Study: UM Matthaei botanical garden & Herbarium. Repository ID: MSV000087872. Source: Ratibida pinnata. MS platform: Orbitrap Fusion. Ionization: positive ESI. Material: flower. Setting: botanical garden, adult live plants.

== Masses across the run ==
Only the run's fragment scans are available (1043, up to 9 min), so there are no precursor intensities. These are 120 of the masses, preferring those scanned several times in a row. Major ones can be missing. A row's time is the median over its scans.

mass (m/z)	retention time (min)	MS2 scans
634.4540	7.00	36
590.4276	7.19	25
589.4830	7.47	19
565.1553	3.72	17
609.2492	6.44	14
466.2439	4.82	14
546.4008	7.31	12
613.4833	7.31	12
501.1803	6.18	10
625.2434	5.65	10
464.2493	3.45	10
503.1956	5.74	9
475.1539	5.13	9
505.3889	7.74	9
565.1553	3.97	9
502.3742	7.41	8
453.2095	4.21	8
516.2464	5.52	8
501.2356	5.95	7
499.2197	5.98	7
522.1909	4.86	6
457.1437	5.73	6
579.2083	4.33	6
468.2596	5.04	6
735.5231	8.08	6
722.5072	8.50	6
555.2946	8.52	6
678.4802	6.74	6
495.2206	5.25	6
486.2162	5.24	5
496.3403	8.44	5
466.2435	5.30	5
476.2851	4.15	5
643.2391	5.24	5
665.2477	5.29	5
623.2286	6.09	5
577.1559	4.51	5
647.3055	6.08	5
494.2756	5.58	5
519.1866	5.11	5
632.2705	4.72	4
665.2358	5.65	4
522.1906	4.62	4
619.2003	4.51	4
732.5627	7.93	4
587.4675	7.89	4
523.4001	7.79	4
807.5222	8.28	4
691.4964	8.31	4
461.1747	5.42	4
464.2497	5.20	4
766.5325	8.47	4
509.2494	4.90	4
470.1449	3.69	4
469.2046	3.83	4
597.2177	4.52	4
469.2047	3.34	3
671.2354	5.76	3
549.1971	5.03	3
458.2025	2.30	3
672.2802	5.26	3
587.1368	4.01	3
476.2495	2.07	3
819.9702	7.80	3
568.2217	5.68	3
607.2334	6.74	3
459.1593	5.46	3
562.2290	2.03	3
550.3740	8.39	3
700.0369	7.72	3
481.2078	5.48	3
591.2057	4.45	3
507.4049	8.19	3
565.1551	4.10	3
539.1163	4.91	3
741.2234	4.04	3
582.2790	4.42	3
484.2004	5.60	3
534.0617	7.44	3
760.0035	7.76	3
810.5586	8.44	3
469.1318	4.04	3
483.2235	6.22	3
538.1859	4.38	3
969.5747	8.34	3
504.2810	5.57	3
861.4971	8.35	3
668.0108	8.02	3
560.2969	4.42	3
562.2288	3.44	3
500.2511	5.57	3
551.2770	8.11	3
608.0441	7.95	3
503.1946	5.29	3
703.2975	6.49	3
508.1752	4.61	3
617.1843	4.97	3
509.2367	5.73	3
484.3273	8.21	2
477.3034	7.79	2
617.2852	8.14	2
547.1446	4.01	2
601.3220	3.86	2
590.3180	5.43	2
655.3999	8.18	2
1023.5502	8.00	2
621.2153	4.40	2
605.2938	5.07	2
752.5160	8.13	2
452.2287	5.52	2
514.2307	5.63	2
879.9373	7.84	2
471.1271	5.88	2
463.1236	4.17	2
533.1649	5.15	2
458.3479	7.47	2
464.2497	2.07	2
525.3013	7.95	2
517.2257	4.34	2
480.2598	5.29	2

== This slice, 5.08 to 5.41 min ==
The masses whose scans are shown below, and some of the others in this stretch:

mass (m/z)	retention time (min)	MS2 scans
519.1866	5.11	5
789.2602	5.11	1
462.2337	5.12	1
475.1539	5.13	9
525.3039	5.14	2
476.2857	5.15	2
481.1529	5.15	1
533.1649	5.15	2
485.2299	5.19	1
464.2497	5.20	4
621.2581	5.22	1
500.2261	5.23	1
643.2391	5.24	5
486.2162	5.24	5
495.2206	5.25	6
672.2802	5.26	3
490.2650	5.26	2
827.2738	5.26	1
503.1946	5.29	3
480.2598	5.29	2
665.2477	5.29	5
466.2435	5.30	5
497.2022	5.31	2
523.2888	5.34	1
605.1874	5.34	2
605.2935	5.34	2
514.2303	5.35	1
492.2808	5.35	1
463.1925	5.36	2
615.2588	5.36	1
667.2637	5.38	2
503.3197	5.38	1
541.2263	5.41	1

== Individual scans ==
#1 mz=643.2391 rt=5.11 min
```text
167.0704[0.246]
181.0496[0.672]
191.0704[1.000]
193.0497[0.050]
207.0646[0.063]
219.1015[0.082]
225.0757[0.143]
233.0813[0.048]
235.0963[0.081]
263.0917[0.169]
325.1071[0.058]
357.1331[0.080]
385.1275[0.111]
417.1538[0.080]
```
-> Putatively HDPP-syringaresinol (C33H38O13, [M+H]+): COc1cc(C(=O)C(CO)Oc2c(OC)cc(C3OCC4C(c5cc(OC)c(O)c(OC)c5)OCC34)cc2OC)cc(OC)c1O.
Assigned peaks:
  417.1538 = C22H25O8+
  385.1275 = C21H21O7+
  357.1331 = C20H21O6+
  325.1071 = C19H17O5+
  263.0917 = C14H15O5+
  235.0963 = C13H15O4+
  233.0813 = C13H13O4+
  225.0757 = C11H13O5+ (*C(CO)C(=O)c1cc(OC)c(O)c(OC)c1)
  219.1015 = C13H15O3+
  207.0646 = C11H11O4+
  193.0497 = C10H9O4+
  191.0704 = C11H11O3+
  181.0496 = C9H9O4+ (*C(=O)c1cc(OC)c(O)c(OC)c1)
  167.0704 = C9H11O3+

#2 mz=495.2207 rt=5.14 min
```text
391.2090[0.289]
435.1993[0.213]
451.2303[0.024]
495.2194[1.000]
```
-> Ion formula probably C23H36NaO10+.
Assigned peaks:
  495.2194 = precursor
  451.2303 = C22H36NaO8+ (CO2 lost)
  435.1993 = C21H32NaO8+ (C2H4O2 lost)
  391.2090 = C20H32NaO6+ (C3H4O4 lost)

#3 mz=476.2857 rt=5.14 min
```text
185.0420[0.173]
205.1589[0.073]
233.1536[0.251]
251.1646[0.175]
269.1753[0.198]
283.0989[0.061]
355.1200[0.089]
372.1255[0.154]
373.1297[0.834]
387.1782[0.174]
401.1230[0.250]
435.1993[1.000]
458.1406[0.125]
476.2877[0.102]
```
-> Ion formula probably C23H42NO9+. Another ion of the same compound would help confirm this. Much of the strong signal is not assigned to this ion.

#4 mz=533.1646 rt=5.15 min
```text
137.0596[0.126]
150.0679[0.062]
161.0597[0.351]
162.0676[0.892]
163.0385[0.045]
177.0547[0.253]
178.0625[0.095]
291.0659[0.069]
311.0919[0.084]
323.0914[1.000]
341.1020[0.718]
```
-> Ion C26H29O12+, likely [M+H]+ of C26H28O12; structure open.
Assigned peaks:
  341.1020 = C19H17O6+ (C7H12O6 lost)
  323.0914 = C19H15O5+
  311.0919 = C18H15O5+
  291.0659 = C18H11O4+
  177.0547 = C10H9O3+
  163.0385 = C9H7O3+
  162.0676 = C10H10O2+•
  161.0597 = C10H9O2+
  137.0596 = C8H9O2+

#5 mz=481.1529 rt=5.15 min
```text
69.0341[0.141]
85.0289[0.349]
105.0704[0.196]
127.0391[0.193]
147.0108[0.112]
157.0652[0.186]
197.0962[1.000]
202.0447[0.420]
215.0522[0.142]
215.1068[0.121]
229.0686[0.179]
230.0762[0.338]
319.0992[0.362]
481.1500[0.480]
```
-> Ion C17H30NaO14+, likely [M+Na]+ of C17H30O14; structure open. Another ion of the same compound would help confirm this.
Assigned peaks:
  481.1500 = precursor
  319.0992 = C11H20NaO9+ (C6H10O5 lost)
  229.0686 = C8H14NaO6+
  215.1068 = C14H15O2+
  215.0522 = C7H12NaO6+
  197.0962 = C14H13O+
  157.0652 = C11H9O+
  127.0391 = C6H7O3+
  105.0704 = C8H9+
  85.0289 = C4H5O2+
  69.0341 = C4H5O+

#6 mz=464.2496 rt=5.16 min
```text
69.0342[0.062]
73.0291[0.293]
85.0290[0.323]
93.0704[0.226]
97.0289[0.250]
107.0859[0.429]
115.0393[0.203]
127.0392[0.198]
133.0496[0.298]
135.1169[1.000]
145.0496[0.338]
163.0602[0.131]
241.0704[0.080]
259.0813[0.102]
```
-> Ion C21H38NO10+, likely [M+NH4]+ of C21H34O10; structure open.
Assigned peaks:
  259.0813 = C11H15O7+
  241.0704 = C11H13O6+
  163.0602 = C6H11O5+
  145.0496 = C6H9O4+
  135.1169 = C10H15+
  133.0496 = C5H9O4+
  127.0392 = C6H7O3+
  115.0393 = C5H7O3+
  107.0859 = C8H11+
  97.0289 = C5H5O2+
  93.0704 = C7H9+
  85.0290 = C4H5O2+
  73.0291 = C3H5O2+
  69.0342 = C4H5O+
Ranked candidates for C21H34O10 [M+NH4]+:
  CC1(C)C2CC=C(COC3OC(COC4OCC(O)(CO)C4O)C(O)C(O)C3O)C1C2, p=7%
  CC1(C)C2CC=C(COC3OC(COC4OC(CO)C(O)C4O)C(O)C(O)C3O)C1C2, p=6%
  CC1(C)C2C=C(COC3OC(COC4OCC(O)(CO)C4O)C(O)C(O)C3O)CC1C2, p=6%
  CC1(C)C2CC=C(COC3OC(COC4OCC(O)C(O)C4O)C(O)C(O)C3O)C1C2, p=5%
  none of these, p=76%

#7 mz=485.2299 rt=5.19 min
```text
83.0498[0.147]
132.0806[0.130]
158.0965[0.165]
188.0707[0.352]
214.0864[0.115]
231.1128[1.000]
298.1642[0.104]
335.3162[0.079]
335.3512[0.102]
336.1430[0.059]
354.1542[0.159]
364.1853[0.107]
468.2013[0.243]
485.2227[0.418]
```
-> Fragments with one fitting formula: 158.0965 C11H12N+, 132.0806 C9H10N+, 83.0498 C5H7O+. Ranked ion formulas (unconfirmed): C27H37N2O2S2+, score 0.26; C26H33N2O7+, score 0.15.

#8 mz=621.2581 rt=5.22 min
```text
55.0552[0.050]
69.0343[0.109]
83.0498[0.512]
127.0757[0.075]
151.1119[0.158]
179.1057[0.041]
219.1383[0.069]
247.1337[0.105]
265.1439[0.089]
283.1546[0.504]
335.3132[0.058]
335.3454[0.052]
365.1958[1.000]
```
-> Fragments with one fitting formula: 151.1119 C10H15O+, 127.0757 C7H11O2+, 83.0498 C5H7O+, 69.0343 C4H5O+.

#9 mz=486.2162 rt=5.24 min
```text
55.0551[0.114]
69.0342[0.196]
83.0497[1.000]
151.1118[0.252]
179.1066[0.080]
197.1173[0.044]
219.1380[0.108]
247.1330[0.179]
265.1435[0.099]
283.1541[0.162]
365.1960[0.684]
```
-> Ion formula probably C23H36NO8S+.
Assigned peaks:
  365.1960 = C20H29O6+ (C3H7NO2S lost)
  283.1541 = C15H23O5+
  265.1435 = C15H21O4+
  247.1330 = C15H19O3+
  219.1380 = C14H19O2+
  197.1173 = C11H17O3+
  179.1066 = C11H15O2+
  151.1118 = C10H15O+
  83.0497 = C5H7O+
  69.0342 = C4H5O+
  55.0551 = C4H7+

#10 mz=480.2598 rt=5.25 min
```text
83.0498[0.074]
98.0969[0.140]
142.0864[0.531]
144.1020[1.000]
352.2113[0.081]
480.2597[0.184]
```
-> Ion C25H38NO8+, likely [M+H]+ of C25H37NO8; structure open.
Assigned peaks:
  480.2597 = precursor
  352.2113 = C19H30NO5+ (C6H8O3 lost)
  144.1020 = C7H14NO2+
  142.0864 = C7H12NO2+
  98.0969 = C6H12N+
  83.0498 = C5H7O+

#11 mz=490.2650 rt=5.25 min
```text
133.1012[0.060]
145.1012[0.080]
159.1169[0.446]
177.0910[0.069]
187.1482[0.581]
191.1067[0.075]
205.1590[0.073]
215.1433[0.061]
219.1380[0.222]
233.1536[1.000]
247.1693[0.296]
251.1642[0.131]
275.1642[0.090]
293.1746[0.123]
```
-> Ion C23H40NO10+, likely [M+NH4]+ of C23H36O10; structure open.
Assigned peaks:
  293.1746 = C17H25O4+ (C6H15NO6 lost)
  251.1642 = C15H23O3+
  247.1693 = C16H23O2+
  233.1536 = C15H21O2+
  219.1380 = C14H19O2+
  215.1433 = C15H19O+
  205.1590 = C14H21O+
  191.1067 = C12H15O2+
  187.1482 = C14H19+
  177.0910 = C11H13O2+
  159.1169 = C12H15+
  145.1012 = C11H13+
  133.1012 = C10H13+

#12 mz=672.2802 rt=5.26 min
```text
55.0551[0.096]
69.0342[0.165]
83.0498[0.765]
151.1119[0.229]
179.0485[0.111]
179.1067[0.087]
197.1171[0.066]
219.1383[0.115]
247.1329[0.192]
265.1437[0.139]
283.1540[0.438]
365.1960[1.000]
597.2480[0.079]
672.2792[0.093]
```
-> Fragments with one fitting formula: 151.1119 C10H15O+, 83.0498 C5H7O+, 69.0342 C4H5O+, 55.0551 C4H7+. Ranked ion formulas (unconfirmed): C38H42NO10+, score 0.47.

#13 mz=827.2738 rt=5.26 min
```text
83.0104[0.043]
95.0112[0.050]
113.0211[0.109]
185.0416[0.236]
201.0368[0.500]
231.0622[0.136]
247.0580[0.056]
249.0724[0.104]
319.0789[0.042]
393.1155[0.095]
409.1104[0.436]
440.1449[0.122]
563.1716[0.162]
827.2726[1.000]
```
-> Ion C39H48NaO18+, likely [M+Na]+ of C39H48O18; structure open.
Assigned peaks:
  827.2726 = precursor
  563.1716 = C25H32NaO13+
  409.1104 = C17H22NaO10+
  393.1155 = C17H22NaO9+
  319.0789 = C14H16NaO7+
  249.0724 = C11H14NaO5+
  247.0580 = C11H12NaO5+
  231.0622 = C11H12NaO4+
  201.0368 = C6H10NaO6+
  185.0416 = C6H10NaO5+
  113.0211 = C3H6NaO3+
  95.0112 = C3H4NaO2+
  83.0104 = C2H4NaO2+

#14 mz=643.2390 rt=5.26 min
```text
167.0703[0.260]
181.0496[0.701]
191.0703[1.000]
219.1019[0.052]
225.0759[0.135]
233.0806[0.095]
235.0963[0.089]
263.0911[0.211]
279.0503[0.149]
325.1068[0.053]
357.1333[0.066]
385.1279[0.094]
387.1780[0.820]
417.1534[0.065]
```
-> Ion C33H39O13+, likely [M+H]+ of C33H38O13; structure open. Likely class: Furanoid lignans.
Assigned peaks:
  417.1534 = C22H25O8+
  385.1279 = C21H21O7+
  357.1333 = C20H21O6+
  325.1068 = C19H17O5+
  279.0503 = C13H11O7+
  263.0911 = C14H15O5+
  235.0963 = C13H15O4+
  233.0806 = C13H13O4+
  225.0759 = C11H13O5+
  219.1019 = C13H15O3+
  191.0703 = C11H11O3+
  181.0496 = C9H9O4+
  167.0703 = C9H11O3+
Ranked candidates for C33H38O13 [M+H]+:
  HDPP-syringaresinol, COc1cc(C(=O)C(CO)Oc2c(OC)cc(C3OCC4C(c5cc(OC)c(O)c(OC)c5)OCC34)cc2OC)cc(OC)c1O (in silico), p=11%
  none of these, p=89%

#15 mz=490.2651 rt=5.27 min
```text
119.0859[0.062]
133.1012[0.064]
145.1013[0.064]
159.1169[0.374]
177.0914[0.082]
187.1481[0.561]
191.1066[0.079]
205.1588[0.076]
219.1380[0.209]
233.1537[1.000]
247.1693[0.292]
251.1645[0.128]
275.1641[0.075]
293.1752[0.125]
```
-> Ion C23H40NO10+, likely [M+NH4]+ of C23H36O10; structure open. Likely class: Prenol lipids.
Assigned peaks:
  293.1752 = C17H25O4+ (C6H15NO6 lost)
  251.1645 = C15H23O3+
  247.1693 = C16H23O2+
  233.1537 = C15H21O2+
  219.1380 = C14H19O2+
  205.1588 = C14H21O+
  191.1066 = C12H15O2+
  187.1481 = C14H19+
  177.0914 = C11H13O2+
  159.1169 = C12H15+
  145.1013 = C11H13+
  133.1012 = C10H13+
  119.0859 = C9H11+

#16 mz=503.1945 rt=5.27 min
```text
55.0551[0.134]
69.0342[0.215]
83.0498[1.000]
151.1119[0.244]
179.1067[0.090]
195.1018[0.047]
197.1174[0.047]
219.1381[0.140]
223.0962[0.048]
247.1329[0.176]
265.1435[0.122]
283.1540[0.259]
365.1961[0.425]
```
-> Ranked ion formulas (unconfirmed): C23H35O10S+, score 0.78; C25H32N2O7P+, score 0.11. The first would be C23H34O10S as [M+H]+. If C23H35O10S+: fragments: 365.1961 C20H29O6+, 283.1540 C15H23O5+, 265.1435 C15H21O4+, 247.1329 C15H19O3+, 223.0962 C12H15O4+, 219.1381 C14H19O2+, 197.1174 C11H17O3+, 195.1018 C11H15O3+, 179.1067 C11H15O2+, 151.1119 C10H15O+, 83.0498 C5H7O+, 69.0342 C4H5O+, 55.0551 C4H7+.

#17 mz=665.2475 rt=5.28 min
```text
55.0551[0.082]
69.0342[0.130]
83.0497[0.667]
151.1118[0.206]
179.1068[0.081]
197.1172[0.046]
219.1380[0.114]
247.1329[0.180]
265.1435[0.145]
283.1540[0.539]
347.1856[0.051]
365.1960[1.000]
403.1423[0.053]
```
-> Fragments with one fitting formula: 151.1118 C10H15O+, 83.0497 C5H7O+, 69.0342 C4H5O+, 55.0551 C4H7+. Ranked ion formulas (unconfirmed): C32H41O15+, score 0.24; C25H45O20+, score 0.19.

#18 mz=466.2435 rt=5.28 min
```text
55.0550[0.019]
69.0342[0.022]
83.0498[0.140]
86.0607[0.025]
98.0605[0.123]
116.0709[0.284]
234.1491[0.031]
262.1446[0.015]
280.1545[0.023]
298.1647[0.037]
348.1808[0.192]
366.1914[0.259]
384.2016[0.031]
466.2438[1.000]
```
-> The ion is C24H36NO8+.
Assigned peaks:
  466.2438 = precursor
  384.2016 = C19H30NO7+ (C5H6O lost)
  366.1914 = C19H28NO6+ (C5H8O2 lost)
  348.1808 = C19H26NO5+ (C5H10O3 lost)
  298.1647 = C15H24NO5+ (C9H12O3 lost)
  280.1545 = C15H22NO4+ (C9H14O4 lost)
  262.1446 = C15H20NO3+
  234.1491 = C14H20NO2+
  116.0709 = C5H10NO2+
  98.0605 = C5H8NO+
  86.0607 = C4H8NO+
  83.0498 = C5H7O+
  69.0342 = C4H5O+
  55.0550 = C4H7+

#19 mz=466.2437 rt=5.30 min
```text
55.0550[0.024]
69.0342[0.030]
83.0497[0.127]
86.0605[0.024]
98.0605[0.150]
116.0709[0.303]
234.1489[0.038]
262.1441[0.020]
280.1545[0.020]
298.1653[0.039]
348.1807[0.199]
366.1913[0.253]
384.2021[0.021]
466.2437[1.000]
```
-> Ion C24H36NO8+, likely [M+H]+ of C24H35NO8; structure open.
Assigned peaks:
  466.2437 = precursor
  384.2021 = C19H30NO7+ (C5H6O lost)
  366.1913 = C19H28NO6+ (C5H8O2 lost)
  348.1807 = C19H26NO5+ (C5H10O3 lost)
  298.1653 = C15H24NO5+ (C9H12O3 lost)
  280.1545 = C15H22NO4+ (C9H14O4 lost)
  262.1441 = C15H20NO3+
  234.1489 = C14H20NO2+
  116.0709 = C5H10NO2+
  98.0605 = C5H8NO+
  86.0605 = C4H8NO+
  83.0497 = C5H7O+
  69.0342 = C4H5O+
  55.0550 = C4H7+

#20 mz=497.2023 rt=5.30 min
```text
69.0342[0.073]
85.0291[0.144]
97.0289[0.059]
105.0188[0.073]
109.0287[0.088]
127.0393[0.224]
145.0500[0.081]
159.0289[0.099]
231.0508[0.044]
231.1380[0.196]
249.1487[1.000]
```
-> Ion C24H33O11+, likely [M+H]+ of C24H32O11; structure open.
Assigned peaks:
  249.1487 = C15H21O3+
  231.1380 = C15H19O2+
  231.0508 = C9H11O7+
  159.0289 = C6H7O5+
  145.0500 = C6H9O4+
  127.0393 = C6H7O3+
  109.0287 = C6H5O2+
  105.0188 = C3H5O4+
  97.0289 = C5H5O2+
  85.0291 = C4H5O2+
  69.0342 = C4H5O+

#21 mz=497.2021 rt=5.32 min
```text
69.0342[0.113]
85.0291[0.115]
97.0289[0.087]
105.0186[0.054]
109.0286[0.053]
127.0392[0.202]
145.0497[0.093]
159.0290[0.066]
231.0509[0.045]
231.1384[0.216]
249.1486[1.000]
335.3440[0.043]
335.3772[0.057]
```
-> Ion C24H33O11+, likely [M+H]+ of C24H32O11; structure open.
Assigned peaks:
  249.1486 = C15H21O3+
  231.1384 = C15H19O2+
  231.0509 = C9H11O7+
  159.0290 = C6H7O5+
  145.0497 = C6H9O4+
  127.0392 = C6H7O3+
  109.0286 = C6H5O2+
  105.0186 = C3H5O4+
  97.0289 = C5H5O2+
  85.0291 = C4H5O2+
  69.0342 = C4H5O+

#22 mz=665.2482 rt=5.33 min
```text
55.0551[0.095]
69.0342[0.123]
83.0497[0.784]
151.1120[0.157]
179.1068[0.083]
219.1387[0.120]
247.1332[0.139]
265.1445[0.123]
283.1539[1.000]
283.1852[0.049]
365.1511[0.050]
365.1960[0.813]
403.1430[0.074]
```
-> Fragments with one fitting formula: 151.1120 C10H15O+, 83.0497 C5H7O+, 69.0342 C4H5O+, 55.0551 C4H7+.

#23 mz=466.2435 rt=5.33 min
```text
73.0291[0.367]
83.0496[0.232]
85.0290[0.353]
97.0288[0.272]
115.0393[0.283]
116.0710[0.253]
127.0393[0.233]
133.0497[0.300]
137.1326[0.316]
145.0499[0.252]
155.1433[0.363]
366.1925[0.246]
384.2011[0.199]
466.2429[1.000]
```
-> Ion formula probably C24H36NO8+.
Assigned peaks:
  466.2429 = precursor
  384.2011 = C19H30NO7+ (C5H6O lost)
  366.1925 = C19H28NO6+ (C5H8O2 lost)
  155.1433 = C10H19O+
  145.0499 = C6H9O4+
  137.1326 = C10H17+
  133.0497 = C5H9O4+
  127.0393 = C6H7O3+
  116.0710 = C5H10NO2+
  115.0393 = C5H7O3+
  97.0288 = C5H5O2+
  85.0290 = C4H5O2+
  83.0496 = C5H7O+
  73.0291 = C3H5O2+

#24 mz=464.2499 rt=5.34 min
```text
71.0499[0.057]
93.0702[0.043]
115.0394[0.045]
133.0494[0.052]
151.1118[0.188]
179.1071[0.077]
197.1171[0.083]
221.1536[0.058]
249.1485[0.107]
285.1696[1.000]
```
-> Ion formula probably C21H38NO10+.
Assigned peaks:
  285.1696 = C15H25O5+ (C6H13NO5 lost)
  249.1485 = C15H21O3+
  221.1536 = C14H21O2+
  197.1171 = C11H17O3+
  179.1071 = C11H15O2+
  151.1118 = C10H15O+
  133.0494 = C5H9O4+
  115.0394 = C5H7O3+
  93.0702 = C7H9+
  71.0499 = C4H7O+

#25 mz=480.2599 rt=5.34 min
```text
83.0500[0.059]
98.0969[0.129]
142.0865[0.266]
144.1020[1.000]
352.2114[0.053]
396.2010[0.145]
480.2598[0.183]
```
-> Ion formula probably C25H38NO8+. Likely class: Carboxylic acids and derivatives.
Assigned peaks:
  480.2598 = precursor
  396.2010 = C20H30NO7+ (C5H8O lost)
  352.2114 = C19H30NO5+ (C6H8O3 lost)
  144.1020 = C7H14NO2+
  142.0865 = C7H12NO2+
  98.0969 = C6H12N+
  83.0500 = C5H7O+

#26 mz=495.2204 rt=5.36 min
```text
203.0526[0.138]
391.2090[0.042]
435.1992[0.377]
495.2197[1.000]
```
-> Appears at about the same time as scan 11, and together they fit one molecule, C23H36O10, as [M+NH4]+ there and [M+Na]+ here. The ion is then C23H36NaO10+.
Assigned peaks:
  495.2197 = precursor
  435.1992 = C21H32NaO8+ (C2H4O2 lost)
  391.2090 = C20H32NaO6+ (C3H4O4 lost)
  203.0526 = C6H12NaO6+
Ranked candidates for C23H36O10 [M+Na]+:
  CC(=O)OC1(C)CC(OC2OC(CO)C(O)C(O)C2O)C2C(C)C(=O)OC2C2C(C)CCC21 (in silico), p=6%
  CC(=O)OC1CC2(C)CCCC(C)(OC3OC(CO)C(O)C(O)C3O)C2C2OC(=O)C(C)C12 (in silico), p=4%
  none of these, p=90%

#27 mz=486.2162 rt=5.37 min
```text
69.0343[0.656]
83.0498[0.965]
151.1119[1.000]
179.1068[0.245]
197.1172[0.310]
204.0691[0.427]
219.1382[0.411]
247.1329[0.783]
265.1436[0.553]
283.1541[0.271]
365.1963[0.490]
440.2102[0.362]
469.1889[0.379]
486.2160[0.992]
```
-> Ion formula probably C23H36NO8S+.
Assigned peaks:
  486.2160 = precursor
  469.1889 = C23H33O8S+ (NH3 lost)
  440.2102 = C22H34NO6S+ (CH2O2 lost)
  365.1963 = C20H29O6+ (C3H7NO2S lost)
  283.1541 = C15H23O5+
  265.1436 = C15H21O4+
  247.1329 = C15H19O3+
  219.1382 = C14H19O2+
  204.0691 = C8H14NO3S+
  197.1172 = C11H17O3+
  179.1068 = C11H15O2+
  151.1119 = C10H15O+
  83.0498 = C5H7O+
  69.0343 = C4H5O+

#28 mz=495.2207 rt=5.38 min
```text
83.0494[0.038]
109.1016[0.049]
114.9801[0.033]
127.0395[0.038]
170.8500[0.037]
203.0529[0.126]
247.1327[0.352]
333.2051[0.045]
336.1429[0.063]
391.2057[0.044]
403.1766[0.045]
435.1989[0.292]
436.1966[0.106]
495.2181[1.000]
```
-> Appears at about the same time as scan 11, and together they fit one molecule, C23H36O10, as [M+NH4]+ there and [M+Na]+ here. The ion is then C23H36NaO10+.
Assigned peaks:
  495.2181 = precursor
  435.1989 = C21H32NaO8+ (C2H4O2 lost)
  403.1766 = C22H27O7+
  247.1327 = C15H19O3+
  203.0529 = C6H12NaO6+
  127.0395 = C6H7O3+
  109.1016 = C8H13+
  83.0494 = C5H7O+

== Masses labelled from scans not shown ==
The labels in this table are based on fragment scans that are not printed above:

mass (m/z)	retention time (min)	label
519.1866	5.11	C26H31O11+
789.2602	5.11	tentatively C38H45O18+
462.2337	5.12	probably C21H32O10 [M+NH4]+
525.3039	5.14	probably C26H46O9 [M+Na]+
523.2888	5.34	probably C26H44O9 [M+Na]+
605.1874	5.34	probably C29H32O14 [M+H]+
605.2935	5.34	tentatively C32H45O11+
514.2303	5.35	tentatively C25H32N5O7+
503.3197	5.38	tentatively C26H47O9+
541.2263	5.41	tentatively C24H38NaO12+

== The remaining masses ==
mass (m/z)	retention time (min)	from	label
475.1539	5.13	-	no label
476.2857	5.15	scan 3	tentatively C23H42NO9+ (the spectrum may be mixed)
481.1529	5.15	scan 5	probably C17H30O14 [M+Na]+
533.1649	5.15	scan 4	probably C26H28O12 [M+H]+
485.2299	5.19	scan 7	no label
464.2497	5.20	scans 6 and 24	probably C21H34O10 [M+NH4]+
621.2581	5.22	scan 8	no label
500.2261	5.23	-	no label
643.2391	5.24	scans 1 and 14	putatively HDPP-syringaresinol, C33H38O13 [M+H]+
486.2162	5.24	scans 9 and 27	tentatively C23H36NO8S+
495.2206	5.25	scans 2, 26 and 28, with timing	probably [M+Na]+ of the molecule that gives 490.2650 (C23H36O10)
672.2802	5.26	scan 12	no label
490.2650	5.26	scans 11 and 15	probably C23H36O10 [M+NH4]+
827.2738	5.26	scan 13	probably C39H48O18 [M+Na]+
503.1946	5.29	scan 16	no label
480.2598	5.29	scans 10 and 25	probably C25H37NO8 [M+H]+
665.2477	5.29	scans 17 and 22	no label
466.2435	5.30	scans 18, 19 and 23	probably C24H35NO8 [M+H]+
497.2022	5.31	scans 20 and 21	probably C24H32O11 [M+H]+
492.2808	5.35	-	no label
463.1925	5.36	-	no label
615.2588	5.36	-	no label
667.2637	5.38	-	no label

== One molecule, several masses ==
- At 5.26 min, 2 masses probably come from one molecule, C23H36O10: 490.2650 [M+NH4]+ and 495.2206 [M+Na]+.